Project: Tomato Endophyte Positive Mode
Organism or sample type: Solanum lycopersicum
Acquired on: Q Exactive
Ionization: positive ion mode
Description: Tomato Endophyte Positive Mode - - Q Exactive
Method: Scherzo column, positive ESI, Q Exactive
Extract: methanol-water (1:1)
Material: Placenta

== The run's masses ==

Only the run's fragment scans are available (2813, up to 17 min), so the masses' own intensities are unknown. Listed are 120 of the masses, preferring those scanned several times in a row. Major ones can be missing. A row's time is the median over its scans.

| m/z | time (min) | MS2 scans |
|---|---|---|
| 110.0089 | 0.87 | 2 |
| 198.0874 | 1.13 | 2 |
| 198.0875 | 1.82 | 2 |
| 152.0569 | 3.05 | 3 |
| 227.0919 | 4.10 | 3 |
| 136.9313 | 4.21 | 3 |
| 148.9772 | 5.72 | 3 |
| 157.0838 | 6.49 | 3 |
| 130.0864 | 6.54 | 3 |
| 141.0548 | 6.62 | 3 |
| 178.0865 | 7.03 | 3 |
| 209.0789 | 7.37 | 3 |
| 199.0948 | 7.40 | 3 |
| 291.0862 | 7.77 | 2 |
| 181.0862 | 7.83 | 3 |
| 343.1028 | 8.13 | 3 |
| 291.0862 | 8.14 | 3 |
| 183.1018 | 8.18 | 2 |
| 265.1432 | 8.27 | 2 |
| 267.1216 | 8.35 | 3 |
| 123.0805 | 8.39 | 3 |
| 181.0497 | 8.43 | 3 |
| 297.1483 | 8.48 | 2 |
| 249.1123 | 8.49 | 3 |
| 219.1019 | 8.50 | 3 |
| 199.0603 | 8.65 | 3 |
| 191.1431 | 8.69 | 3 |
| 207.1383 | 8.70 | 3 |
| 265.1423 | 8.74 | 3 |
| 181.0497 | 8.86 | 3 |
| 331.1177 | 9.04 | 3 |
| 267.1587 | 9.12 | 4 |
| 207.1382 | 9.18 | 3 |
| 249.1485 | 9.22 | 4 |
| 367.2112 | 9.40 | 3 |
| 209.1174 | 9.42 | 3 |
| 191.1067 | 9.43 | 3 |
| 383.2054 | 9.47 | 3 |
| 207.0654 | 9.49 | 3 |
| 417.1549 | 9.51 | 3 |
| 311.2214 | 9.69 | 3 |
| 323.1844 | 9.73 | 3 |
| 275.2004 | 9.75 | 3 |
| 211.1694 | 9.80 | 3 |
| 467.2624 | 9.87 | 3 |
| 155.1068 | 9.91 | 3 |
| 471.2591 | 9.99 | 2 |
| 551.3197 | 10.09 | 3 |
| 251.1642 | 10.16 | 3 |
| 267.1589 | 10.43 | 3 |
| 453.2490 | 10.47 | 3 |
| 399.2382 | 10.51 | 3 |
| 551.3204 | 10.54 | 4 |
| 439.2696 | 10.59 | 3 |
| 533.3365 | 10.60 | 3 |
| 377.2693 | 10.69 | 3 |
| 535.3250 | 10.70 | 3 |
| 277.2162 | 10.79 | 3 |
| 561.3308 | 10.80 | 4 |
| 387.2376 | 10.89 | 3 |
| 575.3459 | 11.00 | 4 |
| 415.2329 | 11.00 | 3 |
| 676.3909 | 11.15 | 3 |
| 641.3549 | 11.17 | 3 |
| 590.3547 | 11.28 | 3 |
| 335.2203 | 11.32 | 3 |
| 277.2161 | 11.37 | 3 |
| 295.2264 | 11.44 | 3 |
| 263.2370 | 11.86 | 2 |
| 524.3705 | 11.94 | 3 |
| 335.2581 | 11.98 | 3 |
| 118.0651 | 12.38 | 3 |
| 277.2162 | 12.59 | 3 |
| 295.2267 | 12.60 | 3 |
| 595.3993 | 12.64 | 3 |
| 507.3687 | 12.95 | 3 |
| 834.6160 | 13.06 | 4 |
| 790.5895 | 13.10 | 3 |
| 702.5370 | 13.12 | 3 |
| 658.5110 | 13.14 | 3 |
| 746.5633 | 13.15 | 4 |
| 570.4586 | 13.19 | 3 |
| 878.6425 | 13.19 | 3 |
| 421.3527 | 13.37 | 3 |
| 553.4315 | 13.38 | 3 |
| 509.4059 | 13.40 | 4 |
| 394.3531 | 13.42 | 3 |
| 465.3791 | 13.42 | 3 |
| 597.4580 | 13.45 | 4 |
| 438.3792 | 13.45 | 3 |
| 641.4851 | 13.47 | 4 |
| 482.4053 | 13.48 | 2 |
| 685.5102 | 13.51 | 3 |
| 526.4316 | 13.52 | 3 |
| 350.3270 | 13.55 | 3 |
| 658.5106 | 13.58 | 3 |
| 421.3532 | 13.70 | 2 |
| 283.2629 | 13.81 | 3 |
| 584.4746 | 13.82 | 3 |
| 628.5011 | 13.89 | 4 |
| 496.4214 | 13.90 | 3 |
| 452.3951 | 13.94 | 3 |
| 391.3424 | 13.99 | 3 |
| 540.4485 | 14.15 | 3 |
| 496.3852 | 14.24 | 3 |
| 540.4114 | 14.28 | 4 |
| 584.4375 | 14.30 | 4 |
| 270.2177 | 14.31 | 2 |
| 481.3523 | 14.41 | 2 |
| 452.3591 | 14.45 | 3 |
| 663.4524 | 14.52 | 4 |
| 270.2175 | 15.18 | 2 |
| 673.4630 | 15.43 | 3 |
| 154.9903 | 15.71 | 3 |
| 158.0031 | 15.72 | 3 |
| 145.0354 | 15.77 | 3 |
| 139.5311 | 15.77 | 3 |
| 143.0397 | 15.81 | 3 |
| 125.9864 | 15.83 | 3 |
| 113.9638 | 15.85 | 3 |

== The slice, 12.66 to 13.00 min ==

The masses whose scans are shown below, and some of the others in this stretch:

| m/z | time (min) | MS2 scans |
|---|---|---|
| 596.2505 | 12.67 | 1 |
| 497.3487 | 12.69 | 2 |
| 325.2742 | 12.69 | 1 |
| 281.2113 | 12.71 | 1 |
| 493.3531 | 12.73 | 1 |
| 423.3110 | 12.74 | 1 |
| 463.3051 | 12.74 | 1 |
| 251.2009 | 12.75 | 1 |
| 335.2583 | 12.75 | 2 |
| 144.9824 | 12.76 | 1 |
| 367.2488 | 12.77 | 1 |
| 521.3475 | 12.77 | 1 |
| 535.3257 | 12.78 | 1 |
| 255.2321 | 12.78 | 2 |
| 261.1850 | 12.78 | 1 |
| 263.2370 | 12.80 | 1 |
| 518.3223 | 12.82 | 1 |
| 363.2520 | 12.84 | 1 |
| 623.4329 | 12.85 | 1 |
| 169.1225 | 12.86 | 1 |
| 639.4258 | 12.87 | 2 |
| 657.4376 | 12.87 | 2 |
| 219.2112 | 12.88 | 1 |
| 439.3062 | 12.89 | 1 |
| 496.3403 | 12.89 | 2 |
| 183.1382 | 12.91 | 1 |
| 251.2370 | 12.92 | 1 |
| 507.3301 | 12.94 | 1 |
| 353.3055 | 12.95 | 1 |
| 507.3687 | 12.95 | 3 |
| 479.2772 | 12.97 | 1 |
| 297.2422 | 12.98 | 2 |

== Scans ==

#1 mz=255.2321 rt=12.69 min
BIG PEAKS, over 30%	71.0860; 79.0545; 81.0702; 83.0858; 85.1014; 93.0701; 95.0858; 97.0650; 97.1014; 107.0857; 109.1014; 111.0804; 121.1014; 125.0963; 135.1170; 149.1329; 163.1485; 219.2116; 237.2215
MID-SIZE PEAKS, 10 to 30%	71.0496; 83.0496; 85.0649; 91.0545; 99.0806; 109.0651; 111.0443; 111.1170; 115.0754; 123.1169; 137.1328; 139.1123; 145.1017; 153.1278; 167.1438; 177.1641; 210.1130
The ion is C16H31O2+. (p = 1.00). Class: Fatty Acyls.
Peak assignments: 237.2215 = C16H29O+ (loss of H2O); 219.2116 = C16H27+ (loss of 2 H2O); 177.1641 = C13H21+; 167.1438 = C11H19O+ (loss of C5H12O); 153.1278 = C10H17O+; 139.1123 = C9H15O+; 137.1328 = C10H17+; 135.1170 = C10H15+; 125.0963 = C8H13O+; 123.1169 = C9H15+; 121.1014 = C9H13+; 115.0754 = C6H11O2+; 111.1170 = C8H15+; 111.0804 = C7H11O+; 109.1014 = C8H13+; 109.0651 = C7H9O+; 107.0857 = C8H11+; 99.0806 = C6H11O+; 97.1014 = C7H13+; 97.0650 = C6H9O+; 95.0858 = C7H11+; 93.0701 = C7H9+; 91.0545 = C7H7+; 85.1014 = C6H13+; 85.0649 = C5H9O+; 83.0858 = C6H11+; 83.0496 = C5H7O+; 81.0702 = C6H9+; 79.0545 = C6H7+; 71.0860 = C5H11+; 71.0496 = C4H7O+

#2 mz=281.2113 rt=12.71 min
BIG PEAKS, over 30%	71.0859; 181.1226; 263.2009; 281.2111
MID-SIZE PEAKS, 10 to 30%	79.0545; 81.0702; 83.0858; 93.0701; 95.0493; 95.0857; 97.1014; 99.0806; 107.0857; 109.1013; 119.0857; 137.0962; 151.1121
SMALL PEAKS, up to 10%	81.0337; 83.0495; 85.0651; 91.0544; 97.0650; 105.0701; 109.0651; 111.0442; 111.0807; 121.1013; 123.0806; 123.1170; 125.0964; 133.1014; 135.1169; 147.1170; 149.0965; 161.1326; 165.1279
Ion C17H29O3+, likely [M+H]+ of C17H28O3; structure open. (p = 0.87).
Peak assignments: 281.2111 = precursor; 263.2009 = C17H27O2+ (loss of H2O); 181.1226 = C11H17O2+; 165.1279 = C11H17O+; 161.1326 = C12H17+; 151.1121 = C10H15O+; 149.0965 = C10H13O+; 147.1170 = C11H15+; 137.0962 = C9H13O+; 135.1169 = C10H15+; 133.1014 = C10H13+; 125.0964 = C8H13O+; 123.1170 = C9H15+; 123.0806 = C8H11O+; 121.1013 = C9H13+; 119.0857 = C9H11+; 111.0807 = C7H11O+; 111.0442 = C6H7O2+; 109.1013 = C8H13+; 109.0651 = C7H9O+; 107.0857 = C8H11+; 105.0701 = C8H9+; 99.0806 = C6H11O+; 97.1014 = C7H13+; 97.0650 = C6H9O+; 95.0857 = C7H11+; 95.0493 = C6H7O+; 93.0701 = C7H9+; 91.0544 = C7H7+; 85.0651 = C5H9O+; 83.0858 = C6H11+; 83.0495 = C5H7O+; 81.0702 = C6H9+; 81.0337 = C5H5O+; 79.0545 = C6H7+; 71.0859 = C5H11+
Possible structures for C17H28O3 [M+H]+ (probability): 5-Pentyl-2-furanoctanoic acid, CCCCCc1ccc(CCCCCCCC(=O)O)o1 (22%); other (78%)

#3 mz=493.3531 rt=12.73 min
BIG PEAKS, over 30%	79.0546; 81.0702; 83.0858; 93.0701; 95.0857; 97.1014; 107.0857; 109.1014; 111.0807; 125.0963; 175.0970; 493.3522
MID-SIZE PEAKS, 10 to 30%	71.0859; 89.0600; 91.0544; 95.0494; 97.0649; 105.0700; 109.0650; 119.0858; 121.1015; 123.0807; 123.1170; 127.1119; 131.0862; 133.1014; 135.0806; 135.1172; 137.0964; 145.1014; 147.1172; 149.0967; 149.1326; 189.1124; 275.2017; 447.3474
Formula only (level 4): ion C29H49O6+; adduct uncertain.
Peak assignments: 493.3522 = precursor; 447.3474 = C28H47O4+ (loss of CH2O2); 275.2017 = C18H27O2+; 189.1124 = C9H17O4+; 175.0970 = C8H15O4+; 149.1326 = C11H17+; 149.0967 = C10H13O+; 147.1172 = C11H15+; 145.1014 = C11H13+; 137.0964 = C9H13O+; 135.1172 = C10H15+; 135.0806 = C9H11O+; 133.1014 = C10H13+; 131.0862 = C10H11+; 127.1119 = C8H15O+; 125.0963 = C8H13O+; 123.1170 = C9H15+; 123.0807 = C8H11O+; 121.1015 = C9H13+; 119.0858 = C9H11+; 111.0807 = C7H11O+; 109.1014 = C8H13+; 109.0650 = C7H9O+; 107.0857 = C8H11+; 105.0700 = C8H9+; 97.1014 = C7H13+; 97.0649 = C6H9O+; 95.0857 = C7H11+; 95.0494 = C6H7O+; 93.0701 = C7H9+; 91.0544 = C7H7+; 83.0858 = C6H11+; 81.0702 = C6H9+; 79.0546 = C6H7+; 71.0859 = C5H11+

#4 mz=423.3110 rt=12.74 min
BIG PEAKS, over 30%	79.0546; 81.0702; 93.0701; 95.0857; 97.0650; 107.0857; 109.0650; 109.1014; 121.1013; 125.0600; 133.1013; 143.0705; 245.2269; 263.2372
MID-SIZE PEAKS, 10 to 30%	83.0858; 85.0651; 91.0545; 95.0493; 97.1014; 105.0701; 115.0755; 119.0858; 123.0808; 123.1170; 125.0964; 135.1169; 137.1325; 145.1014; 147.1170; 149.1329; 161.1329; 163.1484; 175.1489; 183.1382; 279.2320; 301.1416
Ion C25H43O5+, likely [M+H]+ of C25H42O5; structure open. (p = 0.78).
Peak assignments: 279.2320 = C18H31O2+; 263.2372 = C18H31O+; 245.2269 = C18H29+; 183.1382 = C11H19O2+; 175.1489 = C13H19+; 163.1484 = C12H19+; 161.1329 = C12H17+; 149.1329 = C11H17+; 147.1170 = C11H15+; 145.1014 = C11H13+; 143.0705 = C7H11O3+; 137.1325 = C10H17+; 135.1169 = C10H15+; 133.1013 = C10H13+; 125.0964 = C8H13O+; 125.0600 = C7H9O2+; 123.1170 = C9H15+; 123.0808 = C8H11O+; 121.1013 = C9H13+; 119.0858 = C9H11+; 115.0755 = C6H11O2+; 109.1014 = C8H13+; 109.0650 = C7H9O+; 107.0857 = C8H11+; 105.0701 = C8H9+; 97.1014 = C7H13+; 97.0650 = C6H9O+; 95.0857 = C7H11+; 95.0493 = C6H7O+; 93.0701 = C7H9+; 91.0545 = C7H7+; 85.0651 = C5H9O+; 83.0858 = C6H11+; 81.0702 = C6H9+; 79.0546 = C6H7+

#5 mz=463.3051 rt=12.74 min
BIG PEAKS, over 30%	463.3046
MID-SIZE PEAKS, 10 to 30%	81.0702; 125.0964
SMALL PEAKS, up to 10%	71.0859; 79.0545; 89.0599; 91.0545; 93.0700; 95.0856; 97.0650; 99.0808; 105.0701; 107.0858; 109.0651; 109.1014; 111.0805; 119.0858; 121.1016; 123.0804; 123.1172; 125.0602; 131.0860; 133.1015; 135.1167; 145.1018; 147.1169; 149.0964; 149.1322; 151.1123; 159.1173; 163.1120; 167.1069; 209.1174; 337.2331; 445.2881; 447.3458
C27H43O6+ fits the precursor's mass; [M+H]+ of C27H42O6. Structure not assigned.
Peak assignments: 463.3046 = precursor; 209.1174 = C12H17O3+; 167.1069 = C10H15O2+; 163.1120 = C11H15O+; 159.1173 = C12H15+; 151.1123 = C10H15O+; 149.1322 = C11H17+; 149.0964 = C10H13O+; 147.1169 = C11H15+; 145.1018 = C11H13+; 135.1167 = C10H15+; 133.1015 = C10H13+; 131.0860 = C10H11+; 125.0964 = C8H13O+; 125.0602 = C7H9O2+; 123.1172 = C9H15+; 123.0804 = C8H11O+; 121.1016 = C9H13+; 119.0858 = C9H11+; 111.0805 = C7H11O+; 109.1014 = C8H13+; 109.0651 = C7H9O+; 107.0858 = C8H11+; 105.0701 = C8H9+; 99.0808 = C6H11O+; 97.0650 = C6H9O+; 95.0856 = C7H11+; 93.0700 = C7H9+; 91.0545 = C7H7+; 81.0702 = C6H9+; 79.0545 = C6H7+; 71.0859 = C5H11+

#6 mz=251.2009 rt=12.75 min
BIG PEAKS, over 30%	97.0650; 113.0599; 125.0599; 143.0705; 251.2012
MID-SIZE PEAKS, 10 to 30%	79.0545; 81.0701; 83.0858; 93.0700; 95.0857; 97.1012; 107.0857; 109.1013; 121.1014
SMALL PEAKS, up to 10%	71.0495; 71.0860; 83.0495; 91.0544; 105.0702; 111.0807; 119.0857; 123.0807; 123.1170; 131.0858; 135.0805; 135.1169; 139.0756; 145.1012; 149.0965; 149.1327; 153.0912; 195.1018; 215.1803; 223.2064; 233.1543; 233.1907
The ion is C16H27O2+. (p = 1.00).
Peak assignments: 251.2012 = precursor; 233.1907 = C16H25O+ (loss of H2O); 223.2064 = C15H27O+ (loss of CO); 215.1803 = C16H23+ (loss of 2 H2O); 153.0912 = C9H13O2+ (loss of C7H14); 149.1327 = C11H17+; 149.0965 = C10H13O+; 139.0756 = C8H11O2+; 135.1169 = C10H15+; 135.0805 = C9H11O+; 131.0858 = C10H11+; 125.0599 = C7H9O2+; 123.1170 = C9H15+; 123.0807 = C8H11O+; 121.1014 = C9H13+; 119.0857 = C9H11+; 113.0599 = C6H9O2+; 111.0807 = C7H11O+; 109.1013 = C8H13+; 107.0857 = C8H11+; 105.0702 = C8H9+; 97.1012 = C7H13+; 97.0650 = C6H9O+; 95.0857 = C7H11+; 93.0700 = C7H9+; 91.0544 = C7H7+; 83.0858 = C6H11+; 83.0495 = C5H7O+; 81.0701 = C6H9+; 79.0545 = C6H7+; 71.0860 = C5H11+; 71.0495 = C4H7O+

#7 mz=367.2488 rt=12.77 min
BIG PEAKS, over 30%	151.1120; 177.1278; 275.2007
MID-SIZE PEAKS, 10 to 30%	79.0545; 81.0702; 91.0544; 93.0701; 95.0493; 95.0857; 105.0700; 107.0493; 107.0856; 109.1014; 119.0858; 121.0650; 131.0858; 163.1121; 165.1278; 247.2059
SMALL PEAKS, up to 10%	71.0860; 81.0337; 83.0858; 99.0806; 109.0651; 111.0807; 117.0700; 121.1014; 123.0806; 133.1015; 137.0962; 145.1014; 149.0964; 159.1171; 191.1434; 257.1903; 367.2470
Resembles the [M+H-H2O]+ spectrum of FA 18:2;O3 (m/z 311.2217); the precursor differs by +C3H4O. 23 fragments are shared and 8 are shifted. Ion formula C21H35O5+. The link is tentative.
Peak assignments: 367.2470 = precursor; 275.2007 = C18H27O2+ (loss of C3H8O3); 257.1903 = C18H25O+; 191.1434 = C13H19O+; 177.1278 = C12H17O+; 165.1278 = C11H17O+; 163.1121 = C11H15O+; 159.1171 = C12H15+; 151.1120 = C10H15O+; 149.0964 = C10H13O+; 145.1014 = C11H13+; 137.0962 = C9H13O+; 133.1015 = C10H13+; 131.0858 = C10H11+; 123.0806 = C8H11O+; 121.1014 = C9H13+; 119.0858 = C9H11+; 117.0700 = C9H9+; 111.0807 = C7H11O+; 109.1014 = C8H13+; 109.0651 = C7H9O+; 107.0856 = C8H11+; 105.0700 = C8H9+; 95.0857 = C7H11+; 95.0493 = C6H7O+; 93.0701 = C7H9+; 91.0544 = C7H7+; 83.0858 = C6H11+; 81.0702 = C6H9+; 79.0545 = C6H7+

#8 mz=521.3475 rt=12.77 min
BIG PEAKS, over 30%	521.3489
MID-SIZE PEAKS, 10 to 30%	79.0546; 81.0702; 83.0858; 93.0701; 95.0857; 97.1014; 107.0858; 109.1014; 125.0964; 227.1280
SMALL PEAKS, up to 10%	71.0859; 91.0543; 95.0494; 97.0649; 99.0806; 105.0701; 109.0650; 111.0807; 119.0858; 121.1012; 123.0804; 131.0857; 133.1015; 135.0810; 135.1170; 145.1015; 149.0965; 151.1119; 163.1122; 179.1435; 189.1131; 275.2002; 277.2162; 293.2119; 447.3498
C30H49O7+ fits the precursor's mass; [M+H]+ of C30H48O7. Structure not assigned.
Peak assignments: 521.3489 = precursor; 293.2119 = C18H29O3+; 277.2162 = C18H29O2+; 275.2002 = C18H27O2+; 227.1280 = C12H19O4+; 189.1131 = C9H17O4+; 179.1435 = C12H19O+; 163.1122 = C11H15O+; 151.1119 = C10H15O+; 149.0965 = C10H13O+; 145.1015 = C11H13+; 135.1170 = C10H15+; 135.0810 = C9H11O+; 133.1015 = C10H13+; 131.0857 = C10H11+; 125.0964 = C8H13O+; 123.0804 = C8H11O+; 121.1012 = C9H13+; 119.0858 = C9H11+; 111.0807 = C7H11O+; 109.1014 = C8H13+; 109.0650 = C7H9O+; 107.0858 = C8H11+; 105.0701 = C8H9+; 99.0806 = C6H11O+; 97.1014 = C7H13+; 97.0649 = C6H9O+; 95.0857 = C7H11+; 95.0494 = C6H7O+; 93.0701 = C7H9+; 91.0543 = C7H7+; 83.0858 = C6H11+; 81.0702 = C6H9+; 79.0546 = C6H7+; 71.0859 = C5H11+

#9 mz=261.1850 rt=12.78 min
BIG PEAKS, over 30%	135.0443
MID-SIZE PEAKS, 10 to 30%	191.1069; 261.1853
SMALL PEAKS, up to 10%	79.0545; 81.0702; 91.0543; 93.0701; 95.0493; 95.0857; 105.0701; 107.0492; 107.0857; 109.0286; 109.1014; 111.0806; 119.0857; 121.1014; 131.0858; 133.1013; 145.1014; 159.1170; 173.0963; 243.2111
The ion is C17H25O2+. (p = 0.99).
Peak assignments: 261.1853 = precursor; 191.1069 = C12H15O2+ (loss of C5H10); 173.0963 = C12H13O+ (loss of C5H12O); 145.1014 = C11H13+; 135.0443 = C8H7O2+; 133.1013 = C10H13+; 131.0858 = C10H11+; 121.1014 = C9H13+; 119.0857 = C9H11+; 111.0806 = C7H11O+; 109.1014 = C8H13+; 109.0286 = C6H5O2+; 107.0857 = C8H11+; 105.0701 = C8H9+; 95.0857 = C7H11+; 95.0493 = C6H7O+; 93.0701 = C7H9+; 81.0702 = C6H9+; 79.0545 = C6H7+

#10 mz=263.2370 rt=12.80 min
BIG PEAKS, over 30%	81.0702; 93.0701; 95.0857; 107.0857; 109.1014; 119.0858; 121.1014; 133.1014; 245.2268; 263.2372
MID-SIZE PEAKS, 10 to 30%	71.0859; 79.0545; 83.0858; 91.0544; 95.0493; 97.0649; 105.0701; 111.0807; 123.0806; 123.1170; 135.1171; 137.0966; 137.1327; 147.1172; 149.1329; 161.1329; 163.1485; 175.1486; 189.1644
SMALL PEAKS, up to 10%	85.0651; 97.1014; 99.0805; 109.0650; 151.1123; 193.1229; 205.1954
The ion is C18H31O+. (p = 1.00). Class: Fatty Acyls.
Peak assignments: 263.2372 = precursor; 245.2268 = C18H29+ (loss of H2O); 205.1954 = C15H25+ (loss of C3H6O); 189.1644 = C14H21+ (loss of C4H10O); 175.1486 = C13H19+ (loss of C5H12O); 163.1485 = C12H19+; 161.1329 = C12H17+; 151.1123 = C10H15O+; 149.1329 = C11H17+; 147.1172 = C11H15+; 137.1327 = C10H17+; 137.0966 = C9H13O+; 135.1171 = C10H15+; 133.1014 = C10H13+; 123.1170 = C9H15+; 123.0806 = C8H11O+; 121.1014 = C9H13+; 119.0858 = C9H11+; 111.0807 = C7H11O+; 109.1014 = C8H13+; 109.0650 = C7H9O+; 107.0857 = C8H11+; 105.0701 = C8H9+; 99.0805 = C6H11O+; 97.1014 = C7H13+; 97.0649 = C6H9O+; 95.0857 = C7H11+; 95.0493 = C6H7O+; 93.0701 = C7H9+; 91.0544 = C7H7+; 85.0651 = C5H9O+; 83.0858 = C6H11+; 81.0702 = C6H9+; 79.0545 = C6H7+; 71.0859 = C5H11+

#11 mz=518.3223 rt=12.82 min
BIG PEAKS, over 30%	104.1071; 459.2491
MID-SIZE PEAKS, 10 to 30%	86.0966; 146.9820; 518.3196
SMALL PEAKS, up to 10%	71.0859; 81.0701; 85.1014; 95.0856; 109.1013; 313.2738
[M+Na]+ of LPC 16:0, C24H50NO7P; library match, given at the level the spectrum supports. The spectrum gives chain length, not branching or attachment site.
Peak assignments: 518.3196 = precursor; 459.2491 = C21H41NaO7P+ (loss of C3H9N); 313.2738 = C19H37O3+; 146.9820 = C2H5NaO4P+; 109.1013 = C8H13+; 104.1071 = C5H14NO+; 95.0856 = C7H11+; 86.0966 = C5H12N+; 85.1014 = C6H13+; 81.0701 = C6H9+

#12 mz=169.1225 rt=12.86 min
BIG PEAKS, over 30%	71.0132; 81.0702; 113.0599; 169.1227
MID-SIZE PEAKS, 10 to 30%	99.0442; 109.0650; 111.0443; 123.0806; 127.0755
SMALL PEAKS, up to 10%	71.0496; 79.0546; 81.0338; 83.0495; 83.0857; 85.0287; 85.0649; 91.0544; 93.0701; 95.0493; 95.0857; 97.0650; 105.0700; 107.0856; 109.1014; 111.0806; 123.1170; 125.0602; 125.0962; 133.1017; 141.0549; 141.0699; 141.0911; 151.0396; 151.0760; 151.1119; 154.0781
The ion is C10H17O2+. (p = 1.00).
Peak assignments: 169.1227 = precursor; 151.1119 = C10H15O+ (loss of H2O); 133.1017 = C10H13+ (loss of 2 H2O); 127.0755 = C7H11O2+ (loss of C3H6); 125.0602 = C7H9O2+ (loss of C3H8); 123.1170 = C9H15+ (loss of CH2O2); 123.0806 = C8H11O+ (loss of C2H6O); 113.0599 = C6H9O2+ (loss of C4H8); 111.0806 = C7H11O+ (loss of C3H6O); 111.0443 = C6H7O2+ (loss of C4H10); 109.1014 = C8H13+ (loss of C2H4O2); 109.0650 = C7H9O+ (loss of C3H8O); 107.0856 = C8H11+ (loss of C2H6O2); 105.0700 = C8H9+; 99.0442 = C5H7O2+ (loss of C5H10); 97.0650 = C6H9O+ (loss of C4H8O); 95.0857 = C7H11+ (loss of C3H6O2); 95.0493 = C6H7O+ (loss of C4H10O); 93.0701 = C7H9+ (loss of C3H8O2); 85.0649 = C5H9O+ (loss of C5H8O); 85.0287 = C4H5O2+ (loss of C6H12); 83.0857 = C6H11+ (loss of C4H6O2); 83.0495 = C5H7O+ (loss of C5H10O); 81.0702 = C6H9+ (loss of C4H8O2); 81.0338 = C5H5O+ (loss of C5H12O); 79.0546 = C6H7+ (loss of C4H10O2); 71.0496 = C4H7O+ (loss of C6H10O); 71.0132 = C3H3O2+ (loss of C7H14)

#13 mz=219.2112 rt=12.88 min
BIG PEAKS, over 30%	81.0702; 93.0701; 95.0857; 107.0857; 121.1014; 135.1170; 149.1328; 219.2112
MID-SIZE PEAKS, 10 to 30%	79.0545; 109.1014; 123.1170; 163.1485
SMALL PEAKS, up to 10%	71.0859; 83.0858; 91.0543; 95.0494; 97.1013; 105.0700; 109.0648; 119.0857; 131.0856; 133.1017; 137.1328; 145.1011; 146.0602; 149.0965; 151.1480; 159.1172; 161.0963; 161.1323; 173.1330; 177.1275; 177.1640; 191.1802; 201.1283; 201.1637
The ion is C16H27+. (p = 1.00).
Peak assignments: 219.2112 = precursor; 177.1640 = C13H21+ (loss of C3H6); 163.1485 = C12H19+ (loss of C4H8); 149.1328 = C11H17+ (loss of C5H10); 137.1328 = C10H17+ (loss of C6H10); 135.1170 = C10H15+ (loss of C6H12); 133.1017 = C10H13+ (loss of C6H14); 123.1170 = C9H15+ (loss of C7H12); 121.1014 = C9H13+ (loss of C7H14); 119.0857 = C9H11+; 109.1014 = C8H13+; 107.0857 = C8H11+; 105.0700 = C8H9+; 97.1013 = C7H13+; 95.0857 = C7H11+; 93.0701 = C7H9+; 91.0543 = C7H7+; 83.0858 = C6H11+; 81.0702 = C6H9+; 79.0545 = C6H7+; 71.0859 = C5H11+

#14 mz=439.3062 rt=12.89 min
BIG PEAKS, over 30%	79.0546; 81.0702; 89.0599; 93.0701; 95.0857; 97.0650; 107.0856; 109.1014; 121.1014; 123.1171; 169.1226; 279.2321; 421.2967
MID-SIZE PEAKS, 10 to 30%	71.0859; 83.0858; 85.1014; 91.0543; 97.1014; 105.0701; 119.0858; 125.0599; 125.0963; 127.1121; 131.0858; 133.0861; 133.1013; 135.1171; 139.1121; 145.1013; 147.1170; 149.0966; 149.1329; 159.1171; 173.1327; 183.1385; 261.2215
Tentative composition C25H43O6+. Another ion of the same compound would help confirm this. (p = 0.74).
Peak assignments: 421.2967 = C25H41O5+ (loss of H2O); 279.2321 = C18H31O2+; 261.2215 = C18H29O+; 183.1385 = C11H19O2+; 173.1327 = C13H17+; 169.1226 = C10H17O2+; 159.1171 = C12H15+; 149.1329 = C11H17+; 149.0966 = C10H13O+; 147.1170 = C11H15+; 145.1013 = C11H13+; 139.1121 = C9H15O+; 135.1171 = C10H15+; 133.1013 = C10H13+; 131.0858 = C10H11+; 127.1121 = C8H15O+; 125.0963 = C8H13O+; 125.0599 = C7H9O2+; 123.1171 = C9H15+; 121.1014 = C9H13+; 119.0858 = C9H11+; 109.1014 = C8H13+; 107.0856 = C8H11+; 105.0701 = C8H9+; 97.1014 = C7H13+; 97.0650 = C6H9O+; 95.0857 = C7H11+; 93.0701 = C7H9+; 91.0543 = C7H7+; 85.1014 = C6H13+; 83.0858 = C6H11+; 81.0702 = C6H9+; 79.0546 = C6H7+; 71.0859 = C5H11+

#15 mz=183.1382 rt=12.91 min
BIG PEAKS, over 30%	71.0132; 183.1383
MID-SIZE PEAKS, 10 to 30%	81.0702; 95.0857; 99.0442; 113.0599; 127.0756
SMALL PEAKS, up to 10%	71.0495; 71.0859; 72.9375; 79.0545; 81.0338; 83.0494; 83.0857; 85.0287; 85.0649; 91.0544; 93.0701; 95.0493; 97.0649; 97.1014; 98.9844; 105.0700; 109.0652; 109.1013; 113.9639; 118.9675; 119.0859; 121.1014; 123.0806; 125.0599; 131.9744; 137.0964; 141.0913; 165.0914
The ion is C11H19O2+. (p = 1.00).
Peak assignments: 183.1383 = precursor; 137.0964 = C9H13O+ (loss of C2H6O); 127.0756 = C7H11O2+ (loss of C4H8); 125.0599 = C7H9O2+ (loss of C4H10); 123.0806 = C8H11O+ (loss of C3H8O); 121.1014 = C9H13+ (loss of C2H6O2); 119.0859 = C9H11+; 113.0599 = C6H9O2+ (loss of C5H10); 109.1013 = C8H13+ (loss of C3H6O2); 109.0652 = C7H9O+ (loss of C4H10O); 99.0442 = C5H7O2+ (loss of C6H12); 97.1014 = C7H13+ (loss of C4H6O2); 97.0649 = C6H9O+ (loss of C5H10O); 95.0857 = C7H11+ (loss of C4H8O2); 95.0493 = C6H7O+ (loss of C5H12O); 93.0701 = C7H9+ (loss of C4H10O2); 83.0857 = C6H11+; 83.0494 = C5H7O+; 81.0702 = C6H9+; 81.0338 = C5H5O+; 79.0545 = C6H7+; 71.0859 = C5H11+; 71.0495 = C4H7O+; 71.0132 = C3H3O2+

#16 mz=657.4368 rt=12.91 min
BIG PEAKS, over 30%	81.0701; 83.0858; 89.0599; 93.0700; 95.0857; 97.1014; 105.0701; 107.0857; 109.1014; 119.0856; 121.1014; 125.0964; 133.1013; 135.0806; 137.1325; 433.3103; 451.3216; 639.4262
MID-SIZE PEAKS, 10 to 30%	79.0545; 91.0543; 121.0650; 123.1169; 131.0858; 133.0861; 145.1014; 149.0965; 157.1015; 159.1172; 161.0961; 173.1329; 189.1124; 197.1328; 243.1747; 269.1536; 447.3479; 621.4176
C39H61O8+ fits the precursor's mass; [M+H]+ of C39H60O8. Structure not assigned.
Peak assignments: 639.4262 = C39H59O7+ (loss of H2O); 621.4176 = C39H57O6+ (loss of 2 H2O); 451.3216 = C30H43O3+; 447.3479 = C28H47O4+; 433.3103 = C30H41O2+; 269.1536 = C18H21O2+; 243.1747 = C17H23O+; 197.1328 = C15H17+; 189.1124 = C9H17O4+; 173.1329 = C13H17+; 161.0961 = C11H13O+; 159.1172 = C12H15+; 157.1015 = C12H13+; 149.0965 = C10H13O+; 145.1014 = C11H13+; 137.1325 = C10H17+; 135.0806 = C9H11O+; 133.1013 = C10H13+; 131.0858 = C10H11+; 125.0964 = C8H13O+; 123.1169 = C9H15+; 121.1014 = C9H13+; 121.0650 = C8H9O+; 119.0856 = C9H11+; 109.1014 = C8H13+; 107.0857 = C8H11+; 105.0701 = C8H9+; 97.1014 = C7H13+; 95.0857 = C7H11+; 93.0700 = C7H9+; 91.0543 = C7H7+; 83.0858 = C6H11+; 81.0701 = C6H9+; 79.0545 = C6H7+

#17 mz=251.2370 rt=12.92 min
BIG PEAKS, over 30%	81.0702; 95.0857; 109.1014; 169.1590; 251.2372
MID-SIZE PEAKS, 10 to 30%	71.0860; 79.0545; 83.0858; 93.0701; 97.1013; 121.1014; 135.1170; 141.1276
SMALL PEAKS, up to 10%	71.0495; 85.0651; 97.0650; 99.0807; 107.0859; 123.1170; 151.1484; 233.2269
The ion is C17H31O+. (p = 0.99).
Peak assignments: 251.2372 = precursor; 233.2269 = C17H29+ (loss of H2O); 169.1590 = C11H21O+ (loss of C6H10); 151.1484 = C11H19+; 141.1276 = C9H17O+; 135.1170 = C10H15+; 123.1170 = C9H15+; 121.1014 = C9H13+; 109.1014 = C8H13+; 107.0859 = C8H11+; 99.0807 = C6H11O+; 97.1013 = C7H13+; 95.0857 = C7H11+; 93.0701 = C7H9+; 85.0651 = C5H9O+; 83.0858 = C6H11+; 81.0702 = C6H9+; 79.0545 = C6H7+; 71.0860 = C5H11+; 71.0495 = C4H7O+

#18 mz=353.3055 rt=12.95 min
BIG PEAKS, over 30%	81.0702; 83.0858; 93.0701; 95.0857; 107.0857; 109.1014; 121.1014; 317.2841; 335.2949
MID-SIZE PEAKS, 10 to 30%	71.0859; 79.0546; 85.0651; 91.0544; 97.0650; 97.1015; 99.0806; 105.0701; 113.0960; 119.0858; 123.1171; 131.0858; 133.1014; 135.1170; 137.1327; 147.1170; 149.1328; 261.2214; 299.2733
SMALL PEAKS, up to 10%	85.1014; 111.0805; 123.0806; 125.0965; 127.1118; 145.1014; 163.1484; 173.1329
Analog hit: FA 20:2 | [M+H]+ | delta +44.0262 | +C2H4O. (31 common, 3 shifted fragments) That gives C22H40O3 ([M+H]+). Treat the relationship as a lead only.
Peak assignments: 335.2949 = C22H39O2+ (loss of H2O); 317.2841 = C22H37O+ (loss of 2 H2O); 163.1484 = C12H19+; 149.1328 = C11H17+; 147.1170 = C11H15+; 137.1327 = C10H17+; 135.1170 = C10H15+; 133.1014 = C10H13+; 127.1118 = C8H15O+; 125.0965 = C8H13O+; 123.1171 = C9H15+; 123.0806 = C8H11O+; 121.1014 = C9H13+; 119.0858 = C9H11+; 111.0805 = C7H11O+; 109.1014 = C8H13+; 107.0857 = C8H11+; 105.0701 = C8H9+; 99.0806 = C6H11O+; 97.1015 = C7H13+; 97.0650 = C6H9O+; 95.0857 = C7H11+; 93.0701 = C7H9+; 91.0544 = C7H7+; 85.1014 = C6H13+; 85.0651 = C5H9O+; 83.0858 = C6H11+; 81.0702 = C6H9+; 79.0546 = C6H7+

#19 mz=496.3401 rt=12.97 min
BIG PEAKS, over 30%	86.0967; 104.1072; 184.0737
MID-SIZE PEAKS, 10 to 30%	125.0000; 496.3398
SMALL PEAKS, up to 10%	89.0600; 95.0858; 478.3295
Comes out with scan 11, and together they fit one molecule, C24H50NO7P, as [M+Na]+ there and [M+H]+ here. Level 3: LPC 16:0 | C24H50NO7P | [M+H]+.
Peak assignments: 496.3398 = precursor; 478.3295 = C24H49NO6P+ (loss of H2O); 184.0737 = C5H15NO4P+; 125.0000 = C2H6O4P+; 104.1072 = C5H14NO+; 86.0967 = C5H12N+

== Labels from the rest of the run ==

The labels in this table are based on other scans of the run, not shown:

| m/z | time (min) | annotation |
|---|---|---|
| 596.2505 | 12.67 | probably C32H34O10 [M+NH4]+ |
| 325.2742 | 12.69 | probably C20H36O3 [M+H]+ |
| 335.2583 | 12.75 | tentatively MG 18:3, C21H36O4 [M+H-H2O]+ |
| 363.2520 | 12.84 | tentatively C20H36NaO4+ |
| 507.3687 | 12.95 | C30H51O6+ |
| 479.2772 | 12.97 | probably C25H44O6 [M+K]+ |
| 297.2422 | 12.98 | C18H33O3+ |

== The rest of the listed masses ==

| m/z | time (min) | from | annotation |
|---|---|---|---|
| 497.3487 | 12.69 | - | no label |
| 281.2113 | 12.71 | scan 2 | probably C17H28O3 [M+H]+ |
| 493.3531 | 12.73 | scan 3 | C29H49O6+ |
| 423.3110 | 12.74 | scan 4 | probably C25H42O5 [M+H]+ |
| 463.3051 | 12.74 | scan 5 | probably C27H42O6 [M+H]+ |
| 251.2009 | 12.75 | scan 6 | C16H27O2+ |
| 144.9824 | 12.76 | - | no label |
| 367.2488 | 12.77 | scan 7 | C21H35O5+ |
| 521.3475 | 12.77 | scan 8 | probably C30H48O7 [M+H]+ |
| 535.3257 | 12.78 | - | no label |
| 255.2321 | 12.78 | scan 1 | C16H31O2+ |
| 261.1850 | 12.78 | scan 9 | C17H25O2+ |
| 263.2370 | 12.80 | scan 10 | C18H31O+ |
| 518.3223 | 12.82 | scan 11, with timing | probably [M+Na]+ of the molecule that gives 496.3403 (LPC 16:0) |
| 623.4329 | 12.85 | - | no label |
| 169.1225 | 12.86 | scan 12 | C10H17O2+ |
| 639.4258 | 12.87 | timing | probably [M+H-H2O]+ of the molecule that gives 657.4376 (C39H60O8) |
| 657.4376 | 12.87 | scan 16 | probably C39H60O8 [M+H]+ |
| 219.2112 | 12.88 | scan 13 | C16H27+ |
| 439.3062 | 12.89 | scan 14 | tentatively C25H43O6+ |
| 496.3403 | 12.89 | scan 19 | LPC 16:0, C24H50NO7P [M+H]+ |
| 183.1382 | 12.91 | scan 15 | C11H19O2+ |
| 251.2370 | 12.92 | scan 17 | C17H31O+ |
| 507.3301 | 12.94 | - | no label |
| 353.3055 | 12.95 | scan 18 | probably C22H40O3 [M+H]+ |

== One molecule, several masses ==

- At 12.87 min, 2 masses probably come from one molecule, C39H60O8: 657.4376 [M+H]+ and 639.4258 [M+H-H2O]+.
- At 12.89 min, 2 masses probably come from one molecule, LPC 16:0 (C24H50NO7P): 496.3403 [M+H]+ and 518.3223 [M+Na]+.